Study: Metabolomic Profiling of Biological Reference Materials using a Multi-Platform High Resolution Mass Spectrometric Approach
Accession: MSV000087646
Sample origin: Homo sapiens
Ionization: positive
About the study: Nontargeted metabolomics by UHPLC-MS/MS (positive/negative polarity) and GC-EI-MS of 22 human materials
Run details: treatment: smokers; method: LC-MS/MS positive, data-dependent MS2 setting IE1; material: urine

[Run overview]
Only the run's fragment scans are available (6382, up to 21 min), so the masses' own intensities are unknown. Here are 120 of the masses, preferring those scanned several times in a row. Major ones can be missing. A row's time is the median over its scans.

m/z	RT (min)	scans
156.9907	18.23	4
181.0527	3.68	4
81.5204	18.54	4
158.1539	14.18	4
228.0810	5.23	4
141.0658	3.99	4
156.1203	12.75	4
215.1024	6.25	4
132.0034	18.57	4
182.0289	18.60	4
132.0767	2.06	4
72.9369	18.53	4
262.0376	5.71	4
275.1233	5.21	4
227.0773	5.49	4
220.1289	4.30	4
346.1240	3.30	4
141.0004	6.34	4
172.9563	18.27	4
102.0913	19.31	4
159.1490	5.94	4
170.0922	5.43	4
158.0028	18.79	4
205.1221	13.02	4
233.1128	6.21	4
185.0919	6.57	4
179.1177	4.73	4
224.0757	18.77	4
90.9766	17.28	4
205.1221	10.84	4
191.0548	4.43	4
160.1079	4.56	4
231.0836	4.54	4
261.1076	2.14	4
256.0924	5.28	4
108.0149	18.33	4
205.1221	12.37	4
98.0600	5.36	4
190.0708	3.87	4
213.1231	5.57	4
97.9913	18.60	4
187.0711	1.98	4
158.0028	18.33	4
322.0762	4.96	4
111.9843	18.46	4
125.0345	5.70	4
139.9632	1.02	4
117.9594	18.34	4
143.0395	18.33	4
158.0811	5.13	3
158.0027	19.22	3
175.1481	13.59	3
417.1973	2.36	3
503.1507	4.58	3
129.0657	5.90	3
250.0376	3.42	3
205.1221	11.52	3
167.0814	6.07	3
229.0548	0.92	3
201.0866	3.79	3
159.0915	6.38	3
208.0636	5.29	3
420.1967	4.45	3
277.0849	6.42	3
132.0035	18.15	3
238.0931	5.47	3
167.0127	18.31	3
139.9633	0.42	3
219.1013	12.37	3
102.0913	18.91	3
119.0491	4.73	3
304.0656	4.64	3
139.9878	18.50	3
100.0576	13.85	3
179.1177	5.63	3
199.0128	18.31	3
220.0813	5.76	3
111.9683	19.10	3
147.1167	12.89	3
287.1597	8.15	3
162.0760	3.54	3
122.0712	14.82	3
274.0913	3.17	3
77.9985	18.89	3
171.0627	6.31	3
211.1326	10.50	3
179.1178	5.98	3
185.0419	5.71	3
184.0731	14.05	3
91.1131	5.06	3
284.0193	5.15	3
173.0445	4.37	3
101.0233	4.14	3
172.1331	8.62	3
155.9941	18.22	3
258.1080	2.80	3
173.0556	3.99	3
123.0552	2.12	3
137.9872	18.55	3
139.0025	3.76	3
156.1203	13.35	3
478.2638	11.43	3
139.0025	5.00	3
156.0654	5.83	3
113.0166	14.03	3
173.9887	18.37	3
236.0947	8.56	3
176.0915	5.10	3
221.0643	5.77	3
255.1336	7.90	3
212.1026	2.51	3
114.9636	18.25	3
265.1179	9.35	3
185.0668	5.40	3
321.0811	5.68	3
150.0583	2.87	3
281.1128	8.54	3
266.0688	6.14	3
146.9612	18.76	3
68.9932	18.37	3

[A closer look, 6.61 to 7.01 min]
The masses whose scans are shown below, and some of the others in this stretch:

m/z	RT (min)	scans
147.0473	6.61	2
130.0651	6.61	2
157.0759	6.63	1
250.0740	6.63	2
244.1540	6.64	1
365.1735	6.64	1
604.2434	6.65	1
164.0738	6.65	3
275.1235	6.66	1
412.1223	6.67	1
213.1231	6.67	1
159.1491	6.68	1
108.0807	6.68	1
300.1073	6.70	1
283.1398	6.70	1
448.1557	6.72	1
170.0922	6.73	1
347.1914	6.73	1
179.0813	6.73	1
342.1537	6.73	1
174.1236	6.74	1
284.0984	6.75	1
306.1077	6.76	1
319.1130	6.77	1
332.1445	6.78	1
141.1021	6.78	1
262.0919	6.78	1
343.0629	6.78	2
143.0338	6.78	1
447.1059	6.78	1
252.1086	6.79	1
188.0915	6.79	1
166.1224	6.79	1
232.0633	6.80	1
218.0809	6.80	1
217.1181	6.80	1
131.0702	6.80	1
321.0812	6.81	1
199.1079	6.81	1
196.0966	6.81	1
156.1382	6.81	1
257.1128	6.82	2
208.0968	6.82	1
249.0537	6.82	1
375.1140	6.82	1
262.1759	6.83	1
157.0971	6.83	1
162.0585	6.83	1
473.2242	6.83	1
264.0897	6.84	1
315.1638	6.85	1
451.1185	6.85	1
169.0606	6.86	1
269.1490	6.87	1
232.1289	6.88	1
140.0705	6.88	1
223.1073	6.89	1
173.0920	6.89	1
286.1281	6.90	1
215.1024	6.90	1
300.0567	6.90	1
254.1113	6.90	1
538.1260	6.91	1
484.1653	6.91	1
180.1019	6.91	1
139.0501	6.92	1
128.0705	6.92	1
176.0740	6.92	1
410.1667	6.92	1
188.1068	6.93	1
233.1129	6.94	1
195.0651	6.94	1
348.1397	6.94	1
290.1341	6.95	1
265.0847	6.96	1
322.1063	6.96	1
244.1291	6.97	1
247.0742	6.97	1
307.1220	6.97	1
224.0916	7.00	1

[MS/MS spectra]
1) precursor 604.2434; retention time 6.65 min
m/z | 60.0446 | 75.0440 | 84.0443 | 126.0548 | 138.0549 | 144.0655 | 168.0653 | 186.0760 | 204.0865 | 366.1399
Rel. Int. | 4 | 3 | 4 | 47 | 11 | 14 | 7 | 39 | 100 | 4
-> Ion C23H42NO17+, likely [M+H]+ of C23H41NO17; structure open. (p = 0.97).
Peak formulas, by exact mass: m/z 204.0865 C8H14NO5+; m/z 186.0760 C8H12NO4+; m/z 168.0653 C8H10NO3+; m/z 144.0655 C6H10NO3+; m/z 138.0549 C7H8NO2+; m/z 126.0548 C6H8NO2+; m/z 84.0443 C4H6NO+; m/z 60.0446 C2H6NO+

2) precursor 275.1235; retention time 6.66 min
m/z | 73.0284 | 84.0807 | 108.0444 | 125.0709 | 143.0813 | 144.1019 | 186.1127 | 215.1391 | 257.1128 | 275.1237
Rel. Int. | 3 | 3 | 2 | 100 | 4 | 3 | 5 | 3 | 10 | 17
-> Ion C11H19N2O6+, likely [M+H]+ of C11H18N2O6; structure open. (p = 0.97).
Peak formulas, by exact mass: m/z 275.1237 precursor; m/z 257.1128 C11H17N2O5+ (loss of H2O); m/z 186.1127 C9H16NO3+ (loss of C2H3NO3); m/z 143.0813 C6H11N2O2+; m/z 125.0709 C6H9N2O+

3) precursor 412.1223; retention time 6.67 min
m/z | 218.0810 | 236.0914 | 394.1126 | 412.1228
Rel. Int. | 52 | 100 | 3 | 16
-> Best ion formula, uncertain: C18H22NO10+. (p = 0.63).
Peak formulas, by exact mass: m/z 412.1228 precursor; m/z 236.0914 C12H14NO4+; m/z 218.0810 C12H12NO3+

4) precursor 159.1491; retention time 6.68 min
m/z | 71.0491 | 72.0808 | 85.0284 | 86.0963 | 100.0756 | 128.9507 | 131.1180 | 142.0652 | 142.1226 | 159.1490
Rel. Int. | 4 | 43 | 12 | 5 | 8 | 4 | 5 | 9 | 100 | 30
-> Ion C8H19N2O+, likely [M+H]+ of C8H18N2O; structure open. (p = 0.95).
Peak formulas, by exact mass: m/z 159.1490 precursor; m/z 142.1226 C8H16NO+ (loss of NH3); m/z 131.1180 C6H15N2O+ (loss of C2H4); m/z 100.0756 C5H10NO+ (loss of C3H9N); m/z 86.0963 C5H12N+ (loss of C3H7NO); m/z 72.0808 C4H10N+ (loss of C4H9NO); m/z 71.0491 C4H7O+ (loss of C4H12N2)
Candidates for C8H18N2O [M+H]+, with the chance of each: CCC=C(O)NCCCCN (in silico), p=0.12; not listed, p=0.88

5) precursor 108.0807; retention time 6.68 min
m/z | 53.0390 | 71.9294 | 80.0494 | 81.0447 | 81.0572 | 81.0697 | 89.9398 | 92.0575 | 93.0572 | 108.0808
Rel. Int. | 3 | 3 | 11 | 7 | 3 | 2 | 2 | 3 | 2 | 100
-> Ion C7H10N+, likely [M+H]+ of C7H9N; structure open. (p = 0.96).
Peak formulas, by exact mass: m/z 108.0808 precursor; m/z 93.0572 C6H7N+•; m/z 81.0697 C6H9+ (loss of HCN); m/z 80.0494 C5H6N+ (loss of C2H4); m/z 53.0390 C4H5+ (loss of C3H5N)
Candidates for C7H9N [M+H]+, with the chance of each: 3-ethylpyridine, CCc1cccnc1, p=0.44; not listed, p=0.56

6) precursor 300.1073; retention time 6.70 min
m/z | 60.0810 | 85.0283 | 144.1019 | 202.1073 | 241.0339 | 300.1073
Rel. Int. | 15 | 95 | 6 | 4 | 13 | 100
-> The ion is C13H18NO7+. (p = 1.00).
Peak formulas, by exact mass: m/z 300.1073 precursor; m/z 241.0339 C10H9O7+ (loss of C3H9N); m/z 144.1019 C7H14NO2+; m/z 85.0283 C4H5O2+; m/z 60.0810 C3H10N+

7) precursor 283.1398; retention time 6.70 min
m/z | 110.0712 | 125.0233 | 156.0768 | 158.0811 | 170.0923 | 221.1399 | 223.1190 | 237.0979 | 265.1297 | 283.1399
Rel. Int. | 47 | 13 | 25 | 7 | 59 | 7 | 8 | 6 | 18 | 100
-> Ion C12H19N4O4+, likely [M+H]+ of C12H18N4O4; structure open. (p = 0.95). Likely class: Peptidomimetics.
Peak formulas, by exact mass: m/z 283.1399 precursor; m/z 265.1297 C12H17N4O3+ (loss of H2O); m/z 237.0979 C10H13N4O3+ (loss of C2H6O); m/z 223.1190 C10H15N4O2+ (loss of C2H4O2); m/z 221.1399 C11H17N4O+ (loss of CH2O3); m/z 170.0923 C7H12N3O2+; m/z 156.0768 C6H10N3O2+; m/z 125.0233 C6H5O3+; m/z 110.0712 C5H8N3+

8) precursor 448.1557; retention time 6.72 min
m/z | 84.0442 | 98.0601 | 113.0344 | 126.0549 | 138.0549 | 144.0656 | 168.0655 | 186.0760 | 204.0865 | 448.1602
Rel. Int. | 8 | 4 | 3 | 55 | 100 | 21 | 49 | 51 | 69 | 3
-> Ion C17H26N3O11+, likely [M+H]+ of C17H25N3O11; structure open. (p = 0.91). Likely class: Organooxygen compounds.
Peak formulas, by exact mass: m/z 448.1602 precursor; m/z 204.0865 C8H14NO5+; m/z 186.0760 C8H12NO4+; m/z 168.0655 C8H10NO3+; m/z 144.0656 C6H10NO3+; m/z 138.0549 C7H8NO2+; m/z 126.0549 C6H8NO2+; m/z 98.0601 C5H8NO+; m/z 84.0442 C4H6NO+
Candidates for C17H25N3O11 [M+H]+, with the chance of each: CC(=O)NC1C(OCC2OC(n3ccc(=O)[nH]c3=O)C(O)C2O)OC(CO)C(O)C1O (in silico), p=0.06; CC(=O)NC1C(OC2C(CO)OC(n3ccc(=O)[nH]c3=O)C2O)OC(CO)C(O)C1O (in silico), p=0.05; not listed, p=0.89

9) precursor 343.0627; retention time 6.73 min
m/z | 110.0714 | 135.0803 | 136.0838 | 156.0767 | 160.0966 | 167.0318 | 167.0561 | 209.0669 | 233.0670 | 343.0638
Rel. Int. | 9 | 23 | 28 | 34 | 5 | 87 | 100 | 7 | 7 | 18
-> The ion is C12H16NaO10+. A better scan would help confirm this.

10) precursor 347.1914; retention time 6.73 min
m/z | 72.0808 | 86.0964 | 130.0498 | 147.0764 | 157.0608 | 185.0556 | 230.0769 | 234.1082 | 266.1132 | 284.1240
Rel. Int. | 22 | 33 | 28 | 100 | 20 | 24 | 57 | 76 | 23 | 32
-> Best ion formula, uncertain: C14H27N4O6+. (p = 0.57).
Peak formulas, by exact mass: m/z 284.1240 C12H18N3O5+; m/z 266.1132 C12H16N3O4+; m/z 234.1082 C8H16N3O5+; m/z 230.0769 C8H12N3O5+; m/z 185.0556 C7H9N2O4+; m/z 157.0608 C6H9N2O3+; m/z 147.0764 C5H11N2O3+; m/z 130.0498 C5H8NO3+; m/z 86.0964 C5H12N+; m/z 72.0808 C4H10N+
Candidates for C14H26N4O6 [M+H]+, with the chance of each: Leu-Ser-Gln, CC(C)CC(N)C(=O)NC(CO)C(=O)NC(CCC(N)=O)C(=O)O, p=0.04; Ile-Gln-Ser, CCC(C)C(N)C(=O)NC(CCC(N)=O)C(=O)NC(CO)C(=O)O, p=0.04; Ile-Ser-Gln, CCC(C)C(N)C(=O)NC(CO)C(=O)NC(CCC(N)=O)C(=O)O, p=0.03; not listed, p=0.89

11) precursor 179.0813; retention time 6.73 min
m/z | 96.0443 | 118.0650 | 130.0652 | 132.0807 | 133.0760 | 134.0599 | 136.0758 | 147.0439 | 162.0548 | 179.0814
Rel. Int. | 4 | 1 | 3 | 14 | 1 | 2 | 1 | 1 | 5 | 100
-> The ion is C9H11N2O2+.

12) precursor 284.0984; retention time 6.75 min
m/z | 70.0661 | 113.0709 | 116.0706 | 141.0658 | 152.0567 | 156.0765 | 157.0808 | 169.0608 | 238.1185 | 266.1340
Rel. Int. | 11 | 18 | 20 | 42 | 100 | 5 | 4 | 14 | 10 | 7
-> Ion C10H14N5O5+, likely [M+H]+ of C10H13N5O5; structure open. (p = 0.76).
Peak formulas, by exact mass: m/z 169.0608 C7H9N2O3+; m/z 156.0765 C6H10N3O2+; m/z 152.0567 C5H6N5O+; m/z 141.0658 C6H9N2O2+; m/z 116.0706 C5H10NO2+; m/z 113.0709 C5H9N2O+
Candidates for C10H13N5O5 [M+H]+, with the chance of each: Guanosine, Nc1nc2c(ncn2C2OC(CO)C(O)C2O)c(=O)[nH]1, p=0.19; Crotonoside, Nc1nc(O)nc2c1ncn2C1OC(CO)C(O)C1O, p=0.03; not listed, p=0.78

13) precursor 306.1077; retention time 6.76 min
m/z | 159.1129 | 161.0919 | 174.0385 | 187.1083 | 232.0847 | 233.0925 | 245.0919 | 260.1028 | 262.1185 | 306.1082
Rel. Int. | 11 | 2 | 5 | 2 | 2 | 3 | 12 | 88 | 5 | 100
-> Mass differences fit CH2O2 to 260.1028. Ranked ion formulas (unconfirmed): C14H16N3O5+ 0.90; C10H22NNaO6P+ 0.10. Top candidate: [M+H]+ of C14H15N3O5. If C14H16N3O5+: fragment formulas: 262.1185 C13H16N3O3+, 260.1028 C13H14N3O3+, 245.0919 C13H13N2O3+.

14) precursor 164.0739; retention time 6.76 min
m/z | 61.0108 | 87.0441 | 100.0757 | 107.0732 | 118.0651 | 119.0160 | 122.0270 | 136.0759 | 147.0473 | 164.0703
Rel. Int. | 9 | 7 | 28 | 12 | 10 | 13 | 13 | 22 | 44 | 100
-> Mass differences fit NH3 to 147.0473, C3H6 to 122.0270, C2H7N to 119.0160. Fragments with one fitting formula: 100.0757 C5H10NO+, 87.0441 C4H7O2+.

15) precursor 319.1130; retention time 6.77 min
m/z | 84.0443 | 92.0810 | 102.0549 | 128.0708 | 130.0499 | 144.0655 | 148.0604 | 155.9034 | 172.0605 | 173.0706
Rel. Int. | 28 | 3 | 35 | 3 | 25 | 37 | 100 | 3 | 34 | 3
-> [M+H]+ of C12H18N2O8; a weak lead is CC(=O)NC(CCC(=O)O)C(=O)NC(CCC(=O)O)C(=O)O or something close to it. (p = 0.66).
Peak formulas, by exact mass: m/z 172.0605 C7H10NO4+; m/z 148.0604 C5H10NO4+; m/z 144.0655 C6H10NO3+; m/z 130.0499 C5H8NO3+; m/z 102.0549 C4H8NO2+; m/z 84.0443 C4H6NO+

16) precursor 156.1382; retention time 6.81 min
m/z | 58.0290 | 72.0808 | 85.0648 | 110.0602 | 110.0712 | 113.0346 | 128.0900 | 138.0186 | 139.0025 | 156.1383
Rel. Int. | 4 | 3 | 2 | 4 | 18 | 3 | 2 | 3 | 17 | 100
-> Best ion formula, uncertain: C9H18NO+.

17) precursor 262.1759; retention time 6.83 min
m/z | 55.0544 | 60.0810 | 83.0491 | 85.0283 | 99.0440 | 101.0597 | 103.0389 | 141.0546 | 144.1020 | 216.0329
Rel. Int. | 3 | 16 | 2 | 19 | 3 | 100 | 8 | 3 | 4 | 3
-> Ranked ion formulas (unconfirmed): C11H24N3O4+ 0.80. If C11H24N3O4+: peaks explained: 103.0389 C4H7O3+, 101.0597 C5H9O2+, 85.0283 C4H5O2+, 60.0810 C3H10N+.

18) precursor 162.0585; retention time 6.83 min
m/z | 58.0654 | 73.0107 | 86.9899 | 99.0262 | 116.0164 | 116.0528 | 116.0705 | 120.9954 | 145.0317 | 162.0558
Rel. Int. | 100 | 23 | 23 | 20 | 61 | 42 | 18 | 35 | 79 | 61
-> Mass differences fit NH3 to 145.0317, CH2O2 to 116.0528, C2H6O to 116.0164. Ranked ion formulas (unconfirmed): C6H12NO2S+ 0.87. Top candidate: [M+H]+ of C6H11NO2S. If C6H12NO2S+: fragments: 145.0317 C6H9O2S+, 116.0705 C5H10NO2+, 116.0528 C5H10NS+, 116.0164 C4H6NOS+, 99.0262 C5H7S+, 86.9899 C3H3OS+, 73.0107 C3H5S+, 58.0654 C3H8N+. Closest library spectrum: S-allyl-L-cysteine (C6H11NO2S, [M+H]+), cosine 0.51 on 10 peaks; too weak to name it.

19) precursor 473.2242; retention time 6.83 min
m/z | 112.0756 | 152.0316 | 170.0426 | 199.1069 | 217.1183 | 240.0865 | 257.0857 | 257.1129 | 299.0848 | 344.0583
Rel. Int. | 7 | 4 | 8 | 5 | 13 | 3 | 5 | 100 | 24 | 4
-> Best ion formula, uncertain: C20H33N4O9+. The call may need more than this one scan. (p = 0.66).
Peak formulas, by exact mass: m/z 257.1129 C11H17N2O5+; m/z 257.0857 C8H17O9+; m/z 217.1183 C9H17N2O4+; m/z 199.1069 C9H15N2O3+; m/z 112.0756 C6H10NO+
Candidates for C20H32N4O9 [M+H]+, with the chance of each: CC(C)CC(N)C(=O)NC(CCC(=O)O)C(=O)NC(CC(=O)O)C(=O)N1CCCC1C(=O)O (in silico), p=0.06; CCC(C)C(N)C(=O)NC(CCC(=O)O)C(=O)NC(CC(=O)O)C(=O)N1CCCC1C(=O)O (in silico), p=0.05; not listed, p=0.89

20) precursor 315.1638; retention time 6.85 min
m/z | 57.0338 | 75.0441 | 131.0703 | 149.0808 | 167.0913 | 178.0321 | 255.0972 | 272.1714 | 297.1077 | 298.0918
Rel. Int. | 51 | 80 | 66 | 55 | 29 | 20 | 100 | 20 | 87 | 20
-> Fragments with one fitting formula: 167.0913 C6H15O5+, 149.0808 C6H13O4+, 131.0703 C6H11O3+, 75.0441 C3H7O2+, 57.0338 C3H5O+.

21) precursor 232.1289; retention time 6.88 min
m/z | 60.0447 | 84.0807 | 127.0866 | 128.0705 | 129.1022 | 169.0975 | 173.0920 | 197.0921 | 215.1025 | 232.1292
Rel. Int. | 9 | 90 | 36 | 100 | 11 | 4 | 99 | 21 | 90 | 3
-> Tentatively N-acetylhomocitrulline, CC(=O)NC(CCCCNC(N)=O)C(=O)O (C9H17N3O4, [M+H]+). (p = 0.57). Likely class: Carboxylic acids and derivatives.
Peak formulas, by exact mass: m/z 232.1292 precursor; m/z 215.1025 C9H15N2O4+ (loss of NH3); m/z 197.0921 C9H13N2O3+ (loss of H2O + NH3); m/z 173.0920 C7H13N2O3+ (loss of C2H5NO); m/z 169.0975 C8H13N2O2+ (loss of CH5NO2); m/z 129.1022 C6H13N2O+; m/z 128.0705 C6H10NO2+; m/z 127.0866 C6H11N2O+; m/z 84.0807 C5H10N+; m/z 60.0447 C2H6NO+
Candidates for C9H17N3O4 [M+H]+, with the chance of each: N-acetylhomocitrulline, CC(=O)NC(CCCCNC(N)=O)C(=O)O, p=0.57; 6-acetamido-2-(carbamoylamino)hexanoic acid, CC(=O)NCCCCC(NC(N)=O)C(=O)O, p=0.04; not listed, p=0.39

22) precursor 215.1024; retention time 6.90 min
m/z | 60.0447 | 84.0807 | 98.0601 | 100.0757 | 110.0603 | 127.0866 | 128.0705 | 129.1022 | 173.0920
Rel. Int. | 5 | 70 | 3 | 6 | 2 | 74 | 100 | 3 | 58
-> Comes out with scan 21, and together they fit one molecule, C9H17N3O4, as [M+H]+ there and [M+H-NH3]+ here. That would make the ion C9H15N2O4+.
Peak formulas, by exact mass: m/z 173.0920 C7H13N2O3+ (loss of C2H2O); m/z 128.0705 C6H10NO2+ (loss of C3H5NO2); m/z 127.0866 C6H11N2O+ (loss of C3H4O3); m/z 100.0757 C5H10NO+; m/z 84.0807 C5H10N+; m/z 60.0447 C2H6NO+

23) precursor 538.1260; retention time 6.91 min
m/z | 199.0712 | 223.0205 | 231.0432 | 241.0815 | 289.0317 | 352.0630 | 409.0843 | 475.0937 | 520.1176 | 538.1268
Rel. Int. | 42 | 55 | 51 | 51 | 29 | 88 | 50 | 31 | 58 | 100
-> Mass differences fit C5H7NO3 to 409.0843.

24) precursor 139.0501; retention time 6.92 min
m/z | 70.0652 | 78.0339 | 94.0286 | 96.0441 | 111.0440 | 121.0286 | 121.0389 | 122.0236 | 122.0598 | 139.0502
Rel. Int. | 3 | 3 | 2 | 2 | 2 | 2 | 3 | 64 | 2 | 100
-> The ion is C6H7N2O2+. (p = 1.00).
Peak formulas, by exact mass: m/z 139.0502 precursor; m/z 122.0236 C6H4NO2+ (loss of NH3); m/z 121.0389 C6H5N2O+ (loss of H2O); m/z 78.0339 C5H4N+ (loss of CH3NO2)

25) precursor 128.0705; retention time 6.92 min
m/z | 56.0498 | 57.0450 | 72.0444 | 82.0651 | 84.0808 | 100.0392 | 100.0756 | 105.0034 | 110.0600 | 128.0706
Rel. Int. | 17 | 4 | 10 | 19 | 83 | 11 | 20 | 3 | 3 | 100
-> The ion is C6H10NO2+. (p = 0.97).
Peak formulas, by exact mass: m/z 128.0706 precursor; m/z 100.0756 C5H10NO+ (loss of CO); m/z 100.0392 C4H6NO2+ (loss of C2H4); m/z 84.0808 C5H10N+ (loss of CO2); m/z 82.0651 C5H8N+ (loss of CH2O2); m/z 72.0444 C3H6NO+ (loss of C3H4O); m/z 56.0498 C3H6N+ (loss of C3H4O2)

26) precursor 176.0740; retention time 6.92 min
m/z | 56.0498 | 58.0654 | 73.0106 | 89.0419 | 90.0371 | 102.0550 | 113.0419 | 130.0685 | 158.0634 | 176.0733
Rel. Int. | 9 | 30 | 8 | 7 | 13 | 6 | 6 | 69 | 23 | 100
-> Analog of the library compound (CC(O)CNC(CCS)C(=O)O); mass difference -18.0106, -H2O. That gives C7H14NO2S+. The link is tentative.
Peak formulas, by exact mass: m/z 176.0733 precursor; m/z 158.0634 C7H12NOS+ (loss of H2O); m/z 130.0685 C6H12NS+ (loss of CH2O2); m/z 113.0419 C6H9S+ (loss of CH5NO2); m/z 102.0550 C4H8NO2+ (loss of C3H6S); m/z 90.0371 C3H8NS+ (loss of C4H6O2); m/z 89.0419 C4H9S+ (loss of C3H5NO2); m/z 73.0106 C3H5S+; m/z 58.0654 C3H8N+; m/z 56.0498 C3H6N+

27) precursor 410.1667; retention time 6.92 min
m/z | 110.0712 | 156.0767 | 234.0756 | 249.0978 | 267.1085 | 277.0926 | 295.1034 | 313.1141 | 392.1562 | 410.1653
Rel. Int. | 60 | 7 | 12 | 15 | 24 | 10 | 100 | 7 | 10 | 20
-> Ion C17H24N5O7+, likely [M+H]+ of C17H23N5O7; structure open. (p = 0.99). Likely class: Polypeptides.
Peak formulas, by exact mass: m/z 410.1653 precursor; m/z 392.1562 C17H22N5O6+ (loss of H2O); m/z 313.1141 C12H17N4O6+ (loss of C5H7NO); m/z 295.1034 C12H15N4O5+; m/z 277.0926 C12H13N4O4+; m/z 267.1085 C11H15N4O4+; m/z 249.0978 C11H13N4O3+; m/z 234.0756 C12H12NO4+; m/z 156.0767 C6H10N3O2+; m/z 110.0712 C5H8N3+
Candidates for C17H23N5O7 [M+H]+, with the chance of each: CC(=O)NC(CC(=O)O)C(=O)NC(Cc1cnc[nH]1)C(=O)N1CCCC1C(=O)O (in silico), p=0.22; not listed, p=0.78

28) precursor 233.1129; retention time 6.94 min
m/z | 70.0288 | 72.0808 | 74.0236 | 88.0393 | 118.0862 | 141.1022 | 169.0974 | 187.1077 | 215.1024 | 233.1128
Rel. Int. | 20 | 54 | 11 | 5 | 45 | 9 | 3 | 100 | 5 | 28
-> The ion is C9H17N2O5+. (p = 1.00).
Peak formulas, by exact mass: m/z 233.1128 precursor; m/z 215.1024 C9H15N2O4+ (loss of H2O); m/z 187.1077 C8H15N2O3+ (loss of CH2O2); m/z 141.1022 C7H13N2O+ (loss of C2H4O4); m/z 118.0862 C5H12NO2+; m/z 88.0393 C3H6NO2+; m/z 74.0236 C2H4NO2+; m/z 72.0808 C4H10N+; m/z 70.0288 C3H4NO+

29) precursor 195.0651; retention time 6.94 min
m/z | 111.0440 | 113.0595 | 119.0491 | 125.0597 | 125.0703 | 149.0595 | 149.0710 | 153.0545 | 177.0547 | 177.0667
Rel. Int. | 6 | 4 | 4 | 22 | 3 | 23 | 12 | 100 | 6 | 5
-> The ion is C10H11O4+. (p = 1.00).
Peak formulas, by exact mass: m/z 177.0547 C10H9O3+ (loss of H2O); m/z 153.0545 C8H9O3+ (loss of C2H2O); m/z 149.0595 C9H9O2+ (loss of CH2O2); m/z 125.0597 C7H9O2+ (loss of C3H2O2); m/z 111.0440 C6H7O2+ (loss of C4H4O2)

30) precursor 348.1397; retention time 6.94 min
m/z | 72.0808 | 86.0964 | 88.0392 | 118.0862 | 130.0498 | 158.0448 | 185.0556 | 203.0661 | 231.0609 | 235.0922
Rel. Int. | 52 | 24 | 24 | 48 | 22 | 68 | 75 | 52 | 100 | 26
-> Ion C13H22N3O8+, likely [M+H]+ of C13H21N3O8; structure open. (p = 0.96).
Peak formulas, by exact mass: m/z 235.0922 C8H15N2O6+; m/z 231.0609 C8H11N2O6+; m/z 203.0661 C7H11N2O5+; m/z 185.0556 C7H9N2O4+; m/z 158.0448 C6H8NO4+; m/z 130.0498 C5H8NO3+; m/z 118.0862 C5H12NO2+; m/z 88.0392 C3H6NO2+; m/z 86.0964 C5H12N+; m/z 72.0808 C4H10N+
Candidates for C13H21N3O8 [M+H]+, with the chance of each: Asp-Asp-Val, CC(C)C(NC(=O)C(CC(=O)O)NC(=O)C(N)CC(=O)O)C(=O)O, p=0.47; not listed, p=0.53

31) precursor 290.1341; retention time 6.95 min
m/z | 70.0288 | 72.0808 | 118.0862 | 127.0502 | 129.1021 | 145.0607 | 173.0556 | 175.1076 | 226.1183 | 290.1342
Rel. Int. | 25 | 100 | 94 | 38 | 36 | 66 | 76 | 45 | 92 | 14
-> Ion C11H20N3O6+, likely [M+H]+ of C11H19N3O6; structure open. (p = 0.99).
Peak formulas, by exact mass: m/z 290.1342 precursor; m/z 226.1183 C10H16N3O3+ (loss of CH2O2 + H2O); m/z 175.1076 C7H15N2O3+; m/z 173.0556 C6H9N2O4+; m/z 145.0607 C5H9N2O3+; m/z 129.1021 C6H13N2O+; m/z 127.0502 C5H7N2O2+; m/z 118.0862 C5H12NO2+; m/z 72.0808 C4H10N+; m/z 70.0288 C3H4NO+
Candidates for C11H19N3O6 [M+H]+, with the chance of each: Asp-Gly-Val, CC(C)C(NC(=O)CNC(=O)C(N)CC(=O)O)C(=O)O, p=0.14; CC(C)C(NC(=O)CNC(=O)CC(N)C(=O)O)C(=O)O (in silico), p=0.04; not listed, p=0.82

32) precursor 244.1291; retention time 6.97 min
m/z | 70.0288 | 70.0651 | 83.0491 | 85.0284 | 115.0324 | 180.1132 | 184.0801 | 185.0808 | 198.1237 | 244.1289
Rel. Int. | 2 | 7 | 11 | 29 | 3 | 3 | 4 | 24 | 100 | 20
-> The ion is C10H18N3O4+. (p = 0.96). Likely class: Carboxylic acids and derivatives.
Peak formulas, by exact mass: m/z 244.1289 precursor; m/z 198.1237 C9H16N3O2+ (loss of CH2O2); m/z 185.0808 C9H13O4+ (loss of CH5N3); m/z 85.0284 C4H5O2+; m/z 83.0491 C5H7O+; m/z 70.0651 C4H8N+

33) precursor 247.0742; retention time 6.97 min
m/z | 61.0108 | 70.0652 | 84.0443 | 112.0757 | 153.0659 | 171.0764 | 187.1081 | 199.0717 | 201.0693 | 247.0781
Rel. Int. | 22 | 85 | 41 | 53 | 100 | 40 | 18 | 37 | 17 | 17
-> The ion is C9H15N2O4S+. (p = 0.99).
Peak formulas, by exact mass: m/z 201.0693 C8H13N2O2S+ (loss of CH2O2); m/z 199.0717 C8H11N2O4+ (loss of CH4S); m/z 187.1081 C8H15N2O3+ (loss of COS); m/z 171.0764 C7H11N2O3+ (loss of C2H4OS); m/z 153.0659 C7H9N2O2+ (loss of C2H6O2S); m/z 112.0757 C6H10NO+; m/z 84.0443 C4H6NO+; m/z 70.0652 C4H8N+; m/z 61.0108 C2H5S+

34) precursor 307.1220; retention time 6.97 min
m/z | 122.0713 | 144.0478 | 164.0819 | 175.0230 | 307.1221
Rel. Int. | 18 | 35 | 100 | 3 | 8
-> Ion C14H19N4O2S+, likely [M]+ of C14H19N4O2S; structure open. (p = 0.98).
Peak formulas, by exact mass: m/z 307.1221 precursor; m/z 164.0819 C8H10N3O+; m/z 144.0478 C6H10NOS+; m/z 122.0713 C6H8N3+
Candidates for C14H19N4O2S [M]+, with the chance of each: CC(=O)Nc1nc(C)ncc1C[n+]1csc(CCO)c1C (in silico), p=0.20; CC(=O)OCCc1sc[n+](Cc2cnc(C)nc2N)c1C, p=0.09; CC(=O)Nc1ccc(C[n+]2csc(CCO)c2C)c(N)n1, p=0.03; not listed, p=0.68

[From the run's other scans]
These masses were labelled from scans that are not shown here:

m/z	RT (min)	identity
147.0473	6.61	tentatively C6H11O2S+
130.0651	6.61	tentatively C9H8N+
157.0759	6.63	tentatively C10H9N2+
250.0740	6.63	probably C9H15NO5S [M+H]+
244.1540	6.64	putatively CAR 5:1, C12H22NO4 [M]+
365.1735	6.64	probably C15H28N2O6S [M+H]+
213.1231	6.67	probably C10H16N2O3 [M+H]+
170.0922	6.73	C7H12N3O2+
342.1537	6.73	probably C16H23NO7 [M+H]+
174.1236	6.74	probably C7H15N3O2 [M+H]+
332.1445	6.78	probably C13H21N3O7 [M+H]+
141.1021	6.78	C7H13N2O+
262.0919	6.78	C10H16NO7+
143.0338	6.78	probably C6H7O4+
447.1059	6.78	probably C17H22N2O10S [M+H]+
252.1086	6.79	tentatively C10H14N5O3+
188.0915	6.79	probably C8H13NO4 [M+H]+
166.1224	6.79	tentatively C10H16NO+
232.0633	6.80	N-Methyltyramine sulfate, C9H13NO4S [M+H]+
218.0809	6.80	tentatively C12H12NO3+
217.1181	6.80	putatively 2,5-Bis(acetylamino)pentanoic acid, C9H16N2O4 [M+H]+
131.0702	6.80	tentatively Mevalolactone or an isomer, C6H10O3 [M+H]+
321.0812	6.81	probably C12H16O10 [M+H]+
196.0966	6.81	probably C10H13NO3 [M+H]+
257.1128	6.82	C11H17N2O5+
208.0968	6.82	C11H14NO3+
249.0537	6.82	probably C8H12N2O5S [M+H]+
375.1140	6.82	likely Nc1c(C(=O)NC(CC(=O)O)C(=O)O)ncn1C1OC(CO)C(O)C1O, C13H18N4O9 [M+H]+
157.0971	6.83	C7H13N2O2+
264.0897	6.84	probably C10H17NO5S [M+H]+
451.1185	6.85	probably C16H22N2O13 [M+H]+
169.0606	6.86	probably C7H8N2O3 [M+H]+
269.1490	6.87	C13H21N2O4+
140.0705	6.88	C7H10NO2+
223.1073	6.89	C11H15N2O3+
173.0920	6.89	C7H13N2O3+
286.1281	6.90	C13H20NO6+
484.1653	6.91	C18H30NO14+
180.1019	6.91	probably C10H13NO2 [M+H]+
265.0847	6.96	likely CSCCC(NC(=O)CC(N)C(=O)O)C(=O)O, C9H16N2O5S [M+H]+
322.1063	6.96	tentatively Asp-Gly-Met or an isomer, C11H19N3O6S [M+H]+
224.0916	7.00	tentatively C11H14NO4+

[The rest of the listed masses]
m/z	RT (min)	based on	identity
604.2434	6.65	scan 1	probably C23H41NO17 [M+H]+
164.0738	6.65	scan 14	unlabelled
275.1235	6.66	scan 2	probably C11H18N2O6 [M+H]+
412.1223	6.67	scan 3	tentatively C18H22NO10+
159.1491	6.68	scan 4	probably C8H18N2O [M+H]+
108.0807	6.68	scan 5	probably C7H9N [M+H]+
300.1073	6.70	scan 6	C13H18NO7+
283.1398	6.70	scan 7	probably C12H18N4O4 [M+H]+
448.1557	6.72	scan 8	probably C17H25N3O11 [M+H]+
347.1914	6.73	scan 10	tentatively C14H27N4O6+
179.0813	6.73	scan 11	probably C9H11N2O2+
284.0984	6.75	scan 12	probably C10H13N5O5 [M+H]+
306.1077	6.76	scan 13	unlabelled
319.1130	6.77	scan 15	tentatively CC(=O)NC(CCC(=O)O)C(=O)NC(CCC(=O)O)C(=O)O or an isomer, C12H18N2O8 [M+H]+
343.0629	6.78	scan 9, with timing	probably [M+Na]+ of the molecule that gives 321.0812 (C12H16O10)
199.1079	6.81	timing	probably [M+H-H2O]+ of the molecule that gives 217.1181 (putatively 2,5-Bis(acetylamino)pentanoic acid)
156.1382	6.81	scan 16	tentatively C9H18NO+
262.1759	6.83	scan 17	unlabelled
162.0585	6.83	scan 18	unlabelled
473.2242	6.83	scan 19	tentatively C20H33N4O9+
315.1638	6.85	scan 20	unlabelled
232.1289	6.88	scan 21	tentatively N-acetylhomocitrulline, C9H17N3O4 [M+H]+
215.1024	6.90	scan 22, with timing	probably [M+H-NH3]+ of the molecule that gives 232.1289 (tentatively N-acetylhomocitrulline)
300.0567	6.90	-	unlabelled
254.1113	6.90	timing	probably [M+Na]+ of the molecule that gives 232.1289 (tentatively N-acetylhomocitrulline)
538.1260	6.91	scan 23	unlabelled
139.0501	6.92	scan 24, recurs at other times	C6H7N2O2+ (perhaps background, or a peak's tail)
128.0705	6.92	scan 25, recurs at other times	C6H10NO2+ (perhaps background, or a peak's tail)
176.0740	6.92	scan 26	C7H14NO2S+
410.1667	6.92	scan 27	probably C17H23N5O7 [M+H]+
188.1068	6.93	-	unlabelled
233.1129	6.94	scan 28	C9H17N2O5+
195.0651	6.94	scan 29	C10H11O4+
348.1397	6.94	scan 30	probably C13H21N3O8 [M+H]+
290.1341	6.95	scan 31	probably C11H19N3O6 [M+H]+
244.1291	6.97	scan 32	C10H18N3O4+
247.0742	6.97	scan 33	C9H15N2O4S+
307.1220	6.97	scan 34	probably C14H19N4O2S [M]+

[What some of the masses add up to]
- At 6.80 min, 2 masses probably come from one molecule, putatively 2,5-Bis(acetylamino)pentanoic acid (C9H16N2O4): 217.1181 [M+H]+ and 199.1079 [M+H-H2O]+.
- At 6.81 min, 2 masses probably come from one molecule, C12H16O10: 321.0812 [M+H]+ and 343.0629 [M+Na]+.
- At 6.88 min, 3 masses probably come from one molecule, tentatively N-acetylhomocitrulline (C9H17N3O4): 232.1289 [M+H]+, 254.1113 [M+Na]+ and 215.1024 [M+H-NH3]+.